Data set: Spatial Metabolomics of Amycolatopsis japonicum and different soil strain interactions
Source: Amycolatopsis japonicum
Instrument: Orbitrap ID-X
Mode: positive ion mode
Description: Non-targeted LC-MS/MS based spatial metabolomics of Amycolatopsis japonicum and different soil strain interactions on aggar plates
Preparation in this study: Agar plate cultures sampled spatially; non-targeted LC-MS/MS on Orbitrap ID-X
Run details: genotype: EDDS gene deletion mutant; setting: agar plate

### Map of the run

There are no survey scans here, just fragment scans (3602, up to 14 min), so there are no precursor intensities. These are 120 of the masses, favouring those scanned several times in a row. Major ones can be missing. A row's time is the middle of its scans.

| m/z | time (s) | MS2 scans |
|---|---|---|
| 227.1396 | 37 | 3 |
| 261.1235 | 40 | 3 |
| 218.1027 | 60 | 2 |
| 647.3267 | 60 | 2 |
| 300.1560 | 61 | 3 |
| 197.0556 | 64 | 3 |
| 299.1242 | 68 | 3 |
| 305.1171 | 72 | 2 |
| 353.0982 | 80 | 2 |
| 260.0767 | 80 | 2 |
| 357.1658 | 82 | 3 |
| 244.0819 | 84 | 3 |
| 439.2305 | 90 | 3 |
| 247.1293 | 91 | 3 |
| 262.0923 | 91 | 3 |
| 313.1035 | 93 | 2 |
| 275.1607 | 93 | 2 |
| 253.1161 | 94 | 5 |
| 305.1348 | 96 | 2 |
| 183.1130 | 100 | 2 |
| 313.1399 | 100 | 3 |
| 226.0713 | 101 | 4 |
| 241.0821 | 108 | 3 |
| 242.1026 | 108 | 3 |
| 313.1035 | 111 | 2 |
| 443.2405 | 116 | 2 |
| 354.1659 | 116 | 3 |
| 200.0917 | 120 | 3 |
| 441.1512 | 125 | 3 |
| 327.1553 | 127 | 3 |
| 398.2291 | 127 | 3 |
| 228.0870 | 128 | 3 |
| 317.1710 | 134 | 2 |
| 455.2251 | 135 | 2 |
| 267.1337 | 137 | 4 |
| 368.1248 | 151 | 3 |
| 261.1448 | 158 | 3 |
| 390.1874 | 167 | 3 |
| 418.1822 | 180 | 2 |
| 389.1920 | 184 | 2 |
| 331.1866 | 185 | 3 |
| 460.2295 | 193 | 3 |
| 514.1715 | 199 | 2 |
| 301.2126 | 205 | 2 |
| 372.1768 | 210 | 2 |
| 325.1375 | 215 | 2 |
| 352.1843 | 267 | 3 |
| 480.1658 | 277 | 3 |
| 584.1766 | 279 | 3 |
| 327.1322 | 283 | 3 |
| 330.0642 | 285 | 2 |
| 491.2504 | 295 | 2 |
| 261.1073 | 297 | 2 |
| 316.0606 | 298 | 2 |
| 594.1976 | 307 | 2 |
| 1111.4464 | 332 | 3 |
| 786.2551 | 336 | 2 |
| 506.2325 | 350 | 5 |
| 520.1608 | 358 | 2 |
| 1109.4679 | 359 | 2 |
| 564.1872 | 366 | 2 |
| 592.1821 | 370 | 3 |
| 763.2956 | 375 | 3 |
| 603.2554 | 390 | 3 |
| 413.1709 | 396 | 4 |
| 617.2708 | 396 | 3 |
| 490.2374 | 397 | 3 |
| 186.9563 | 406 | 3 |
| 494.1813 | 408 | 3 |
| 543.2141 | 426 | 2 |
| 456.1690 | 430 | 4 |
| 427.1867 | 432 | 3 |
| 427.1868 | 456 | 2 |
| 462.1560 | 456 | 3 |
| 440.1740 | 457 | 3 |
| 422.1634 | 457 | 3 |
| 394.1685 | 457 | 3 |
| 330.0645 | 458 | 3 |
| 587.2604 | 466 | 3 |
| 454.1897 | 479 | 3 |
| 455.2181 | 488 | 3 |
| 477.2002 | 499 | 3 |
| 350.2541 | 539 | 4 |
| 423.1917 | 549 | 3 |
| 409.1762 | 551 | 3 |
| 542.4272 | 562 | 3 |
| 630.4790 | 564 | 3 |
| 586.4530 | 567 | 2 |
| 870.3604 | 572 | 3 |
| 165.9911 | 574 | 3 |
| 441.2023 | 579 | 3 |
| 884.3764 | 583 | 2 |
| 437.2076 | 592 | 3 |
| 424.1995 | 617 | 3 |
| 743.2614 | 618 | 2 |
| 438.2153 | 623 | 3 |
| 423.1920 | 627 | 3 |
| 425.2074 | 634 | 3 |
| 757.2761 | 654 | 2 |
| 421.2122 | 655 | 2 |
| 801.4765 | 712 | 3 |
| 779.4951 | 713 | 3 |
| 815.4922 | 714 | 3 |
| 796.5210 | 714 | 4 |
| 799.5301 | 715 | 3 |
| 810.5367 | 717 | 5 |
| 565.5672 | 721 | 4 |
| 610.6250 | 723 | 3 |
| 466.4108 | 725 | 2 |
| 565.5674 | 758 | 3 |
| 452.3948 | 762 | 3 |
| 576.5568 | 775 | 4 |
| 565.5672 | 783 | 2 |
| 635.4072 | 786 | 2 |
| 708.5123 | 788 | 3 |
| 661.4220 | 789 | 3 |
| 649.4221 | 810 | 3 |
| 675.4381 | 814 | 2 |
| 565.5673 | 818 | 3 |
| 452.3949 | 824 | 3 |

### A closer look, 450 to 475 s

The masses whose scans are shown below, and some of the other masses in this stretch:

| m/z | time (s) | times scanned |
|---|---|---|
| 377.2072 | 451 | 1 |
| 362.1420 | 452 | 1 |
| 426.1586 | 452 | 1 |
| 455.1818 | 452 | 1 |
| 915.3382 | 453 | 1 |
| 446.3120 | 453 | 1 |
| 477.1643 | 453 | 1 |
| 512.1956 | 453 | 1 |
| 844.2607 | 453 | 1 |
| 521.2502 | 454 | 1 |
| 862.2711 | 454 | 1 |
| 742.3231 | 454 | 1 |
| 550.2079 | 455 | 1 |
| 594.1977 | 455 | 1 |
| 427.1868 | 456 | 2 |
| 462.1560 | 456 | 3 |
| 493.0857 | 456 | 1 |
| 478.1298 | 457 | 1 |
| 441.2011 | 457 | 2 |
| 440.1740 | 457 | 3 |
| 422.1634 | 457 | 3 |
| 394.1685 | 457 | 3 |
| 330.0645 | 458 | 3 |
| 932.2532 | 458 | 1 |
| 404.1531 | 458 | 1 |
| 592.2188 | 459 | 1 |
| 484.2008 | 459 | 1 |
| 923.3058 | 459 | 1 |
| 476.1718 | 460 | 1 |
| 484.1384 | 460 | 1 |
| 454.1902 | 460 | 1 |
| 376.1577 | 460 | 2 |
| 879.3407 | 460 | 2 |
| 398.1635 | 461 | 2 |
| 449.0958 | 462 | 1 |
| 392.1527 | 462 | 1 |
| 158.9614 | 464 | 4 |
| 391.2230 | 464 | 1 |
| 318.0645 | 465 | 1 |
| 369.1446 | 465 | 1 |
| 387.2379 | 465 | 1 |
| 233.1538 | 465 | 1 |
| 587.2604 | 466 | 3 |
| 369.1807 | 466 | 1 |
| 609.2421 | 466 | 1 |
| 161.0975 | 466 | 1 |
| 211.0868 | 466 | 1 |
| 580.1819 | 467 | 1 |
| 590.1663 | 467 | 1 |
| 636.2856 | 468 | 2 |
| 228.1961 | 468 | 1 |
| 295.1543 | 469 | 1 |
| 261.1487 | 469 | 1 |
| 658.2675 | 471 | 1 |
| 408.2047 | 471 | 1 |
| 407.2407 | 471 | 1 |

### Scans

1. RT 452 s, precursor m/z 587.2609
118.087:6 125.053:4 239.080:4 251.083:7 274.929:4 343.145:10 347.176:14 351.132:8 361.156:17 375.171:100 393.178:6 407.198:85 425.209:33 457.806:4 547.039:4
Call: Fragments: 375.171 C23H23N2O3+, 361.156 C22H21N2O3+, 347.176 C22H23N2O2+, 118.087 C5H12NO2+. C30H39N2O10+; most likely C30H38N2O10 as [M+H]+. No structure assigned. (p = 0.92)

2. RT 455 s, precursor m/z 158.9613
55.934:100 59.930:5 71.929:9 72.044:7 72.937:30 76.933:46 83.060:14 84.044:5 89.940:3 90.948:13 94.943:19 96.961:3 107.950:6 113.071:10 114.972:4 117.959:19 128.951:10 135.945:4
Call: Likely salt cluster ion. (p = 0.80)

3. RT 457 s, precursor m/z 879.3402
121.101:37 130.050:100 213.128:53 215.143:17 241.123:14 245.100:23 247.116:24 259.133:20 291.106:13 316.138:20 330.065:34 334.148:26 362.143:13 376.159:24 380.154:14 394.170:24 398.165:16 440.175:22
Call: Low-mass fragments fit 130.050 C5H8NO3+, 121.101 C9H13+.

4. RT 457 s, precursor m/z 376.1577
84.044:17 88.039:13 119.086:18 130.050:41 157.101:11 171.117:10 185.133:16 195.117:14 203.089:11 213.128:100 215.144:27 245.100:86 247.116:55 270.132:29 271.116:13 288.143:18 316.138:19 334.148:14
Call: Losses from the precursor: C5H7NO3 to 247.116. C20H26NO4S+; most likely C20H25NO4S as [M+H]+. No structure assigned. (p = 0.84) Class: Carboxylic acids and derivatives.

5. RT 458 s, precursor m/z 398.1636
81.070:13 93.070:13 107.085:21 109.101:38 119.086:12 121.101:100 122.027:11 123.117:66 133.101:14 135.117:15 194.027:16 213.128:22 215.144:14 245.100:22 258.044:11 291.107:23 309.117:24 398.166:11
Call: Fragments: 123.117 C9H15+, 121.101 C9H13+, 109.101 C8H13+. C19H28NO6S+; most likely C19H27NO6S as [M+H]+. No structure assigned. (p = 0.83)

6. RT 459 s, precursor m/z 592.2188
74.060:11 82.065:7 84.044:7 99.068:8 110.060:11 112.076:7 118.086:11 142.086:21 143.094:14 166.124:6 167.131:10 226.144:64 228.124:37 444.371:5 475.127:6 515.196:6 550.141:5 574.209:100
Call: Losses from the precursor: H2O to 574.209. Tentative formulas, best first: C32H34NO10+ 0.88. Under C32H34NO10+: assigned product ions: 574.209 C32H32NO9+, 228.124 C11H18NO4+, 226.144 C12H20NO3+.

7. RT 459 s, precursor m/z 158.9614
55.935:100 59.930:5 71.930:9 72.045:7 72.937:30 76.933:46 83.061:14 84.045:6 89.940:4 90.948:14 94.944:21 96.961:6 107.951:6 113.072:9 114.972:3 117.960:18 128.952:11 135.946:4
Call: Likely salt cluster ion. (p = 0.80)

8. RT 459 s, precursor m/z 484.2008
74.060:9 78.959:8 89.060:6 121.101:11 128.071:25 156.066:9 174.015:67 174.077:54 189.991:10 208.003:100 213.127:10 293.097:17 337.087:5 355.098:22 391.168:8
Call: Low-mass fragments fit 174.077 C8H8N5+, 156.066 C7H10NO3+, 128.071 C6H10NO2+, 121.101 C9H13+, 74.060 C3H8NO+.

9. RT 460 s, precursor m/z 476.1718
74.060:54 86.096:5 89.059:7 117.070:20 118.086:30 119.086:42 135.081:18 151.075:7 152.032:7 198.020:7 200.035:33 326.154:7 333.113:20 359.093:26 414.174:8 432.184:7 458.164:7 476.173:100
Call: Low-mass fragments fit 135.081 C9H11O+, 119.086 C9H11+, 118.086 C5H12NO2+, 117.070 C9H9+, 74.060 C3H8NO+. Tentative formulas, best first: C22H31NNaO7S+ 0.41.

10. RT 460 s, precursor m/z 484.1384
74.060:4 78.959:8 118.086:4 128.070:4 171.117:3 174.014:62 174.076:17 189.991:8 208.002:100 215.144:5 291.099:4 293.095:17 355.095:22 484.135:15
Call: Losses from the precursor: C5H7NO3 to 355.095. Low-mass fragments fit 174.076 C7H12NO4+.

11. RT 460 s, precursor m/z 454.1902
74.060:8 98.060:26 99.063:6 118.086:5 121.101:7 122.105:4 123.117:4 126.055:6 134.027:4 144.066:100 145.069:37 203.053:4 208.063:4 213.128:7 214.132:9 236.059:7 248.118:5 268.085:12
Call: Low-mass fragments fit 144.066 C6H10NO3+, 126.055 C6H8NO2+, 121.101 C9H13+, 98.060 C5H8NO+, 74.060 C3H8NO+.

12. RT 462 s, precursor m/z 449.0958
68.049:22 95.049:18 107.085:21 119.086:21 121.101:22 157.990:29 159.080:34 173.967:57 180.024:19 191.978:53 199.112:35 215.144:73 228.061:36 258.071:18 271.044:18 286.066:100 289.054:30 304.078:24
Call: Low-mass fragments fit 121.101 C9H13+, 119.086 C9H11+, 107.085 C8H11+, 95.049 C6H7O+, 68.049 C4H6N+.

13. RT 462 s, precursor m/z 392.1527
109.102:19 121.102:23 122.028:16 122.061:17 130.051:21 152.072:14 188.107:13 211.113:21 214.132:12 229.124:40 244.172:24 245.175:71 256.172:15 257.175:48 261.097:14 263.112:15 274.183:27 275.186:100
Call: No annotation.

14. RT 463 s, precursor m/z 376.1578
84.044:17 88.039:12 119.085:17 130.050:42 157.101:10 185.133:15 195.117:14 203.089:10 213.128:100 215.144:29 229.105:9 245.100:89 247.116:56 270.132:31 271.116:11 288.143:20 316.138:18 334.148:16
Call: Losses from the precursor: C5H7NO3 to 247.116. C20H26NO4S+; most likely C20H25NO4S as [M+H]+. No structure assigned. (p = 0.84) Class: Carboxylic acids and derivatives.

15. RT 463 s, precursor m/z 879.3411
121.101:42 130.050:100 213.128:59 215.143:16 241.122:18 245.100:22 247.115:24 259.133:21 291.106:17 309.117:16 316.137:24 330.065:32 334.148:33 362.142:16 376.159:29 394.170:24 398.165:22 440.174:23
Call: Low-mass fragments fit 130.050 C5H8NO3+, 121.101 C9H13+.

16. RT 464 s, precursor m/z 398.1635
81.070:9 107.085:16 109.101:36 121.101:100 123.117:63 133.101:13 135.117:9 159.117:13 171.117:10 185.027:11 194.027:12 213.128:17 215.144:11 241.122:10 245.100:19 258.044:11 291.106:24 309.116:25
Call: Fragments: 123.117 C9H15+, 121.101 C9H13+. C19H28NO6S+; most likely C19H27NO6S as [M+H]+. No structure assigned. (p = 0.83)

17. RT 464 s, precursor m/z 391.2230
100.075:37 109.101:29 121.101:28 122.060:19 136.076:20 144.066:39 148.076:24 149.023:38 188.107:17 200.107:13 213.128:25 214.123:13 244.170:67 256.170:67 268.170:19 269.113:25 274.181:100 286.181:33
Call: Best ion formula, uncertain: C21H31N2O5+. (p = 0.60)

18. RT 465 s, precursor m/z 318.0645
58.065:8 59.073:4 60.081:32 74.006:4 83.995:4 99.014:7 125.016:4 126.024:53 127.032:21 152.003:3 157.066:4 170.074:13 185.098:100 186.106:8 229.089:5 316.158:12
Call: Low-mass fragments fit 60.081 C3H10N+, 58.065 C3H8N+.

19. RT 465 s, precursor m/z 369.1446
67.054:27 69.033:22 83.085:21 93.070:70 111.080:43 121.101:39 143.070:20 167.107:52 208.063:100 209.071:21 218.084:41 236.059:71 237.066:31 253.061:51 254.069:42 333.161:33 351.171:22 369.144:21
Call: Tentative formulas, best first: C20H21N2O5+ 0.86. If right, neutral C20H20N2O5, [M+H]+. Under C20H21N2O5+: fragments: 253.061 C14H9N2O3+, 167.107 C10H15O2+, 93.070 C7H9+.

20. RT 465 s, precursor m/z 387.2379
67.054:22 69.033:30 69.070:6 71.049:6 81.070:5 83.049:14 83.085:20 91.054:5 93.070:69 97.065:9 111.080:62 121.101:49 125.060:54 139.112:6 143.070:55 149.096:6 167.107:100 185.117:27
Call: Assigned ions: 167.107 C10H15O2+, 111.080 C7H11O+, 93.070 C7H9+. Putatively 2-[5-[2-[2-[5-(2-hydroxypropyl)oxolan-2-yl]propanoyloxy]propyl]oxolan-2-yl]propanoic acid (C20H34O7, [M+H]+): C1(CC(C)OC(=O)C(C)C2CCC(CC(C)O)O2)CCC(C(C)C(=O)O)O1 Isomers are not excluded.

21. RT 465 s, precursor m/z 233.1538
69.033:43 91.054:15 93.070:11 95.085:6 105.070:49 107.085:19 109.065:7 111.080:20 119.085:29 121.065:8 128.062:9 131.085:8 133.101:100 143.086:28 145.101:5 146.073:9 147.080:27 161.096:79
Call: Composition C15H21O2+; not identified further. (p = 1.00)

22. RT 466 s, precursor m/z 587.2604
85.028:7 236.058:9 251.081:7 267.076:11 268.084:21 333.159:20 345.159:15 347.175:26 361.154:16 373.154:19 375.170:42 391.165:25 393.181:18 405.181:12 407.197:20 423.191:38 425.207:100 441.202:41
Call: Losses from the precursor: C6H10O4 to 441.202, C6H10O5 to 425.207, C6H12O6 to 407.197. C30H39N2O10+; most likely C30H38N2O10 as [M+H]+. No structure assigned. (p = 0.80)

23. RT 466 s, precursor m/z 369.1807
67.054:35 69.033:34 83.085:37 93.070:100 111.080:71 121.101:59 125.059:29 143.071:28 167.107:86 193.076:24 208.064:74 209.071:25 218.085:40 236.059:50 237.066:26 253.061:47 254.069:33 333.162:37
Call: C21H25N2O4+; most likely C21H24N2O4 as [M+H]+. No structure assigned. (p = 0.93)

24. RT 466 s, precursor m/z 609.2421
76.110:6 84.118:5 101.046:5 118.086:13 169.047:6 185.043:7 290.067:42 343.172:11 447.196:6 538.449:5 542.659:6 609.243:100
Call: This mass peaks at the same time as that of scan 1, and together they fit one molecule, C30H38N2O10, as [M+H]+ there and [M+Na]+ here. So this ion is probably C30H38N2NaO10+.

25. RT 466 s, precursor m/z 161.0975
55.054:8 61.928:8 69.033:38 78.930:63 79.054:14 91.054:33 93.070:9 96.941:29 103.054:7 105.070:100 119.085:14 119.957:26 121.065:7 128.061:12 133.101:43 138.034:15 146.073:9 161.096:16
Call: Low-mass fragments fit 133.101 C10H13+, 105.070 C8H9+, 91.054 C7H7+, 79.054 C6H7+, 69.033 C4H5O+. Possible markers: 91.054 (benzyl or tropylium).

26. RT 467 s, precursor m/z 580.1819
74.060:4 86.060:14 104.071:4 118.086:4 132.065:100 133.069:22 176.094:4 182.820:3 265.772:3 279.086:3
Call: Low-mass fragments fit 132.065 C5H10NO3+, 86.060 C4H8NO+. Tentative formulas, best first: C30H30NO11+ 0.61.

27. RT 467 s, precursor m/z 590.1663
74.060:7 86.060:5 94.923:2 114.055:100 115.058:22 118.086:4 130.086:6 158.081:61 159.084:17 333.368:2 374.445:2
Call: Tentative formulas, best first: C31H28NO11+ 0.62. Under C31H28NO11+: assigned ions: 158.081 C7H12NO3+, 114.055 C5H8NO2+, 74.060 C3H8NO+.

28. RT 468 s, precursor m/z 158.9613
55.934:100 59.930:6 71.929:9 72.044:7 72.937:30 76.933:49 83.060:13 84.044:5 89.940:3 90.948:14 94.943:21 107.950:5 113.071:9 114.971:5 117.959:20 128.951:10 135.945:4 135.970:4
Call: Likely salt cluster ion. (p = 0.80)

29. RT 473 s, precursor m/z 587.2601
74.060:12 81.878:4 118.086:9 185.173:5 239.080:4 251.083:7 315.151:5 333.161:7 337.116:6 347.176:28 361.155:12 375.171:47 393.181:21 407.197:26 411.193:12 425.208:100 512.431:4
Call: C30H39N2O10+; most likely C30H38N2O10 as [M+H]+. No structure assigned. (p = 0.90)

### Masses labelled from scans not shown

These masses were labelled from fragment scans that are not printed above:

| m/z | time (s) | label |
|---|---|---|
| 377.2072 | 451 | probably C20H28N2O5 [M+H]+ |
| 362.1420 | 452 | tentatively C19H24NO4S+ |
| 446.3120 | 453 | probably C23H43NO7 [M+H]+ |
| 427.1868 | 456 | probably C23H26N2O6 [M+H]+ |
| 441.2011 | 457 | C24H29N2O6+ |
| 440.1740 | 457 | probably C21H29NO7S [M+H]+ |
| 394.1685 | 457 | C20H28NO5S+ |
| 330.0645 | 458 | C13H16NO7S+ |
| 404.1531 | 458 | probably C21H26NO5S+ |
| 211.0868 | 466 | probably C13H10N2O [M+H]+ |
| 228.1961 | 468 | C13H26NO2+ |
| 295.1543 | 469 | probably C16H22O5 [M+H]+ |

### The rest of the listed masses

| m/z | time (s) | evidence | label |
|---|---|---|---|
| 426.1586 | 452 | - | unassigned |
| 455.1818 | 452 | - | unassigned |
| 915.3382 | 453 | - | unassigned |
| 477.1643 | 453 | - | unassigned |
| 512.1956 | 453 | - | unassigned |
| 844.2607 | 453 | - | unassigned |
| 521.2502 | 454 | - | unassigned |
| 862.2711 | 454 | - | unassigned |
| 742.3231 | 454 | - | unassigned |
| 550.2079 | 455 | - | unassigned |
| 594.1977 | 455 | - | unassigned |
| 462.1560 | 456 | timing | probably [M+Na]+ of the molecule that gives 440.1740 (C21H29NO7S) |
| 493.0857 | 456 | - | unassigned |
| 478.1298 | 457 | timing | probably [M+K]+ of the molecule that gives 440.1740 (C21H29NO7S) |
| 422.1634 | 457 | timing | probably [M+H-H2O]+ of the molecule that gives 440.1740 (C21H29NO7S) |
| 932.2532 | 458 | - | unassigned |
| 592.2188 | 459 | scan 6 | unassigned |
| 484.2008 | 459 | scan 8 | unassigned |
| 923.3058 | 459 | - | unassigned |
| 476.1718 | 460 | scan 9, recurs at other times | unassigned (perhaps background, or a peak's tail) |
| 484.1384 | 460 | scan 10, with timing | probably [M+2Na-H]+ of the molecule that gives 440.1740 (C21H29NO7S) |
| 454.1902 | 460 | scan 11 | unassigned |
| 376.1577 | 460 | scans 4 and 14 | probably C20H25NO4S [M+H]+ |
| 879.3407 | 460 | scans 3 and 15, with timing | probably [2M+H]+ of the molecule that gives 440.1740 (C21H29NO7S) |
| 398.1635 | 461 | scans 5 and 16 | probably C19H27NO6S [M+H]+ |
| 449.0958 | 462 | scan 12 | unassigned |
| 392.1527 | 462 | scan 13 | unassigned |
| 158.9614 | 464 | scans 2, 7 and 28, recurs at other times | probably a salt cluster ion (perhaps background, or a peak's tail) |
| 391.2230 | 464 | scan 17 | tentatively C21H31N2O5+ |
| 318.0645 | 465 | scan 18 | unassigned |
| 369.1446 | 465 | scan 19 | unassigned |
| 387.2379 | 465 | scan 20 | putatively 2-[5-[2-[2-[5-(2-hydroxypropyl)oxolan-2-yl]propanoyloxy]propyl]oxolan-2-yl]propanoic acid, C20H34O7 [M+H]+ |
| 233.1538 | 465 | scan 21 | C15H21O2+ |
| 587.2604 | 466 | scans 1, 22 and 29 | probably C30H38N2O10 [M+H]+ |
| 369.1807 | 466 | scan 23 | probably C21H24N2O4 [M+H]+ |
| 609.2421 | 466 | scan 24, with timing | probably [M+Na]+ of the molecule that gives 587.2604 (C30H38N2O10) |
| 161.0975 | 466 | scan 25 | unassigned |
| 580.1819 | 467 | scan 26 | unassigned |
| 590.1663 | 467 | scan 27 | unassigned |
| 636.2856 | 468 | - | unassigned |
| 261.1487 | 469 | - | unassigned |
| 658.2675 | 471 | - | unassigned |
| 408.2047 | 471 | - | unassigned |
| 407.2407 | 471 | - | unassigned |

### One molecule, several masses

- At 457 s, 6 masses probably come from one molecule, C21H29NO7S: 440.1740 [M+H]+, 462.1560 [M+Na]+, 478.1298 [M+K]+, 422.1634 [M+H-H2O]+, 484.1384 [M+2Na-H]+ and 879.3407 [2M+H]+.
- At 466 s, 2 masses probably come from one molecule, C30H38N2O10: 587.2604 [M+H]+ and 609.2421 [M+Na]+.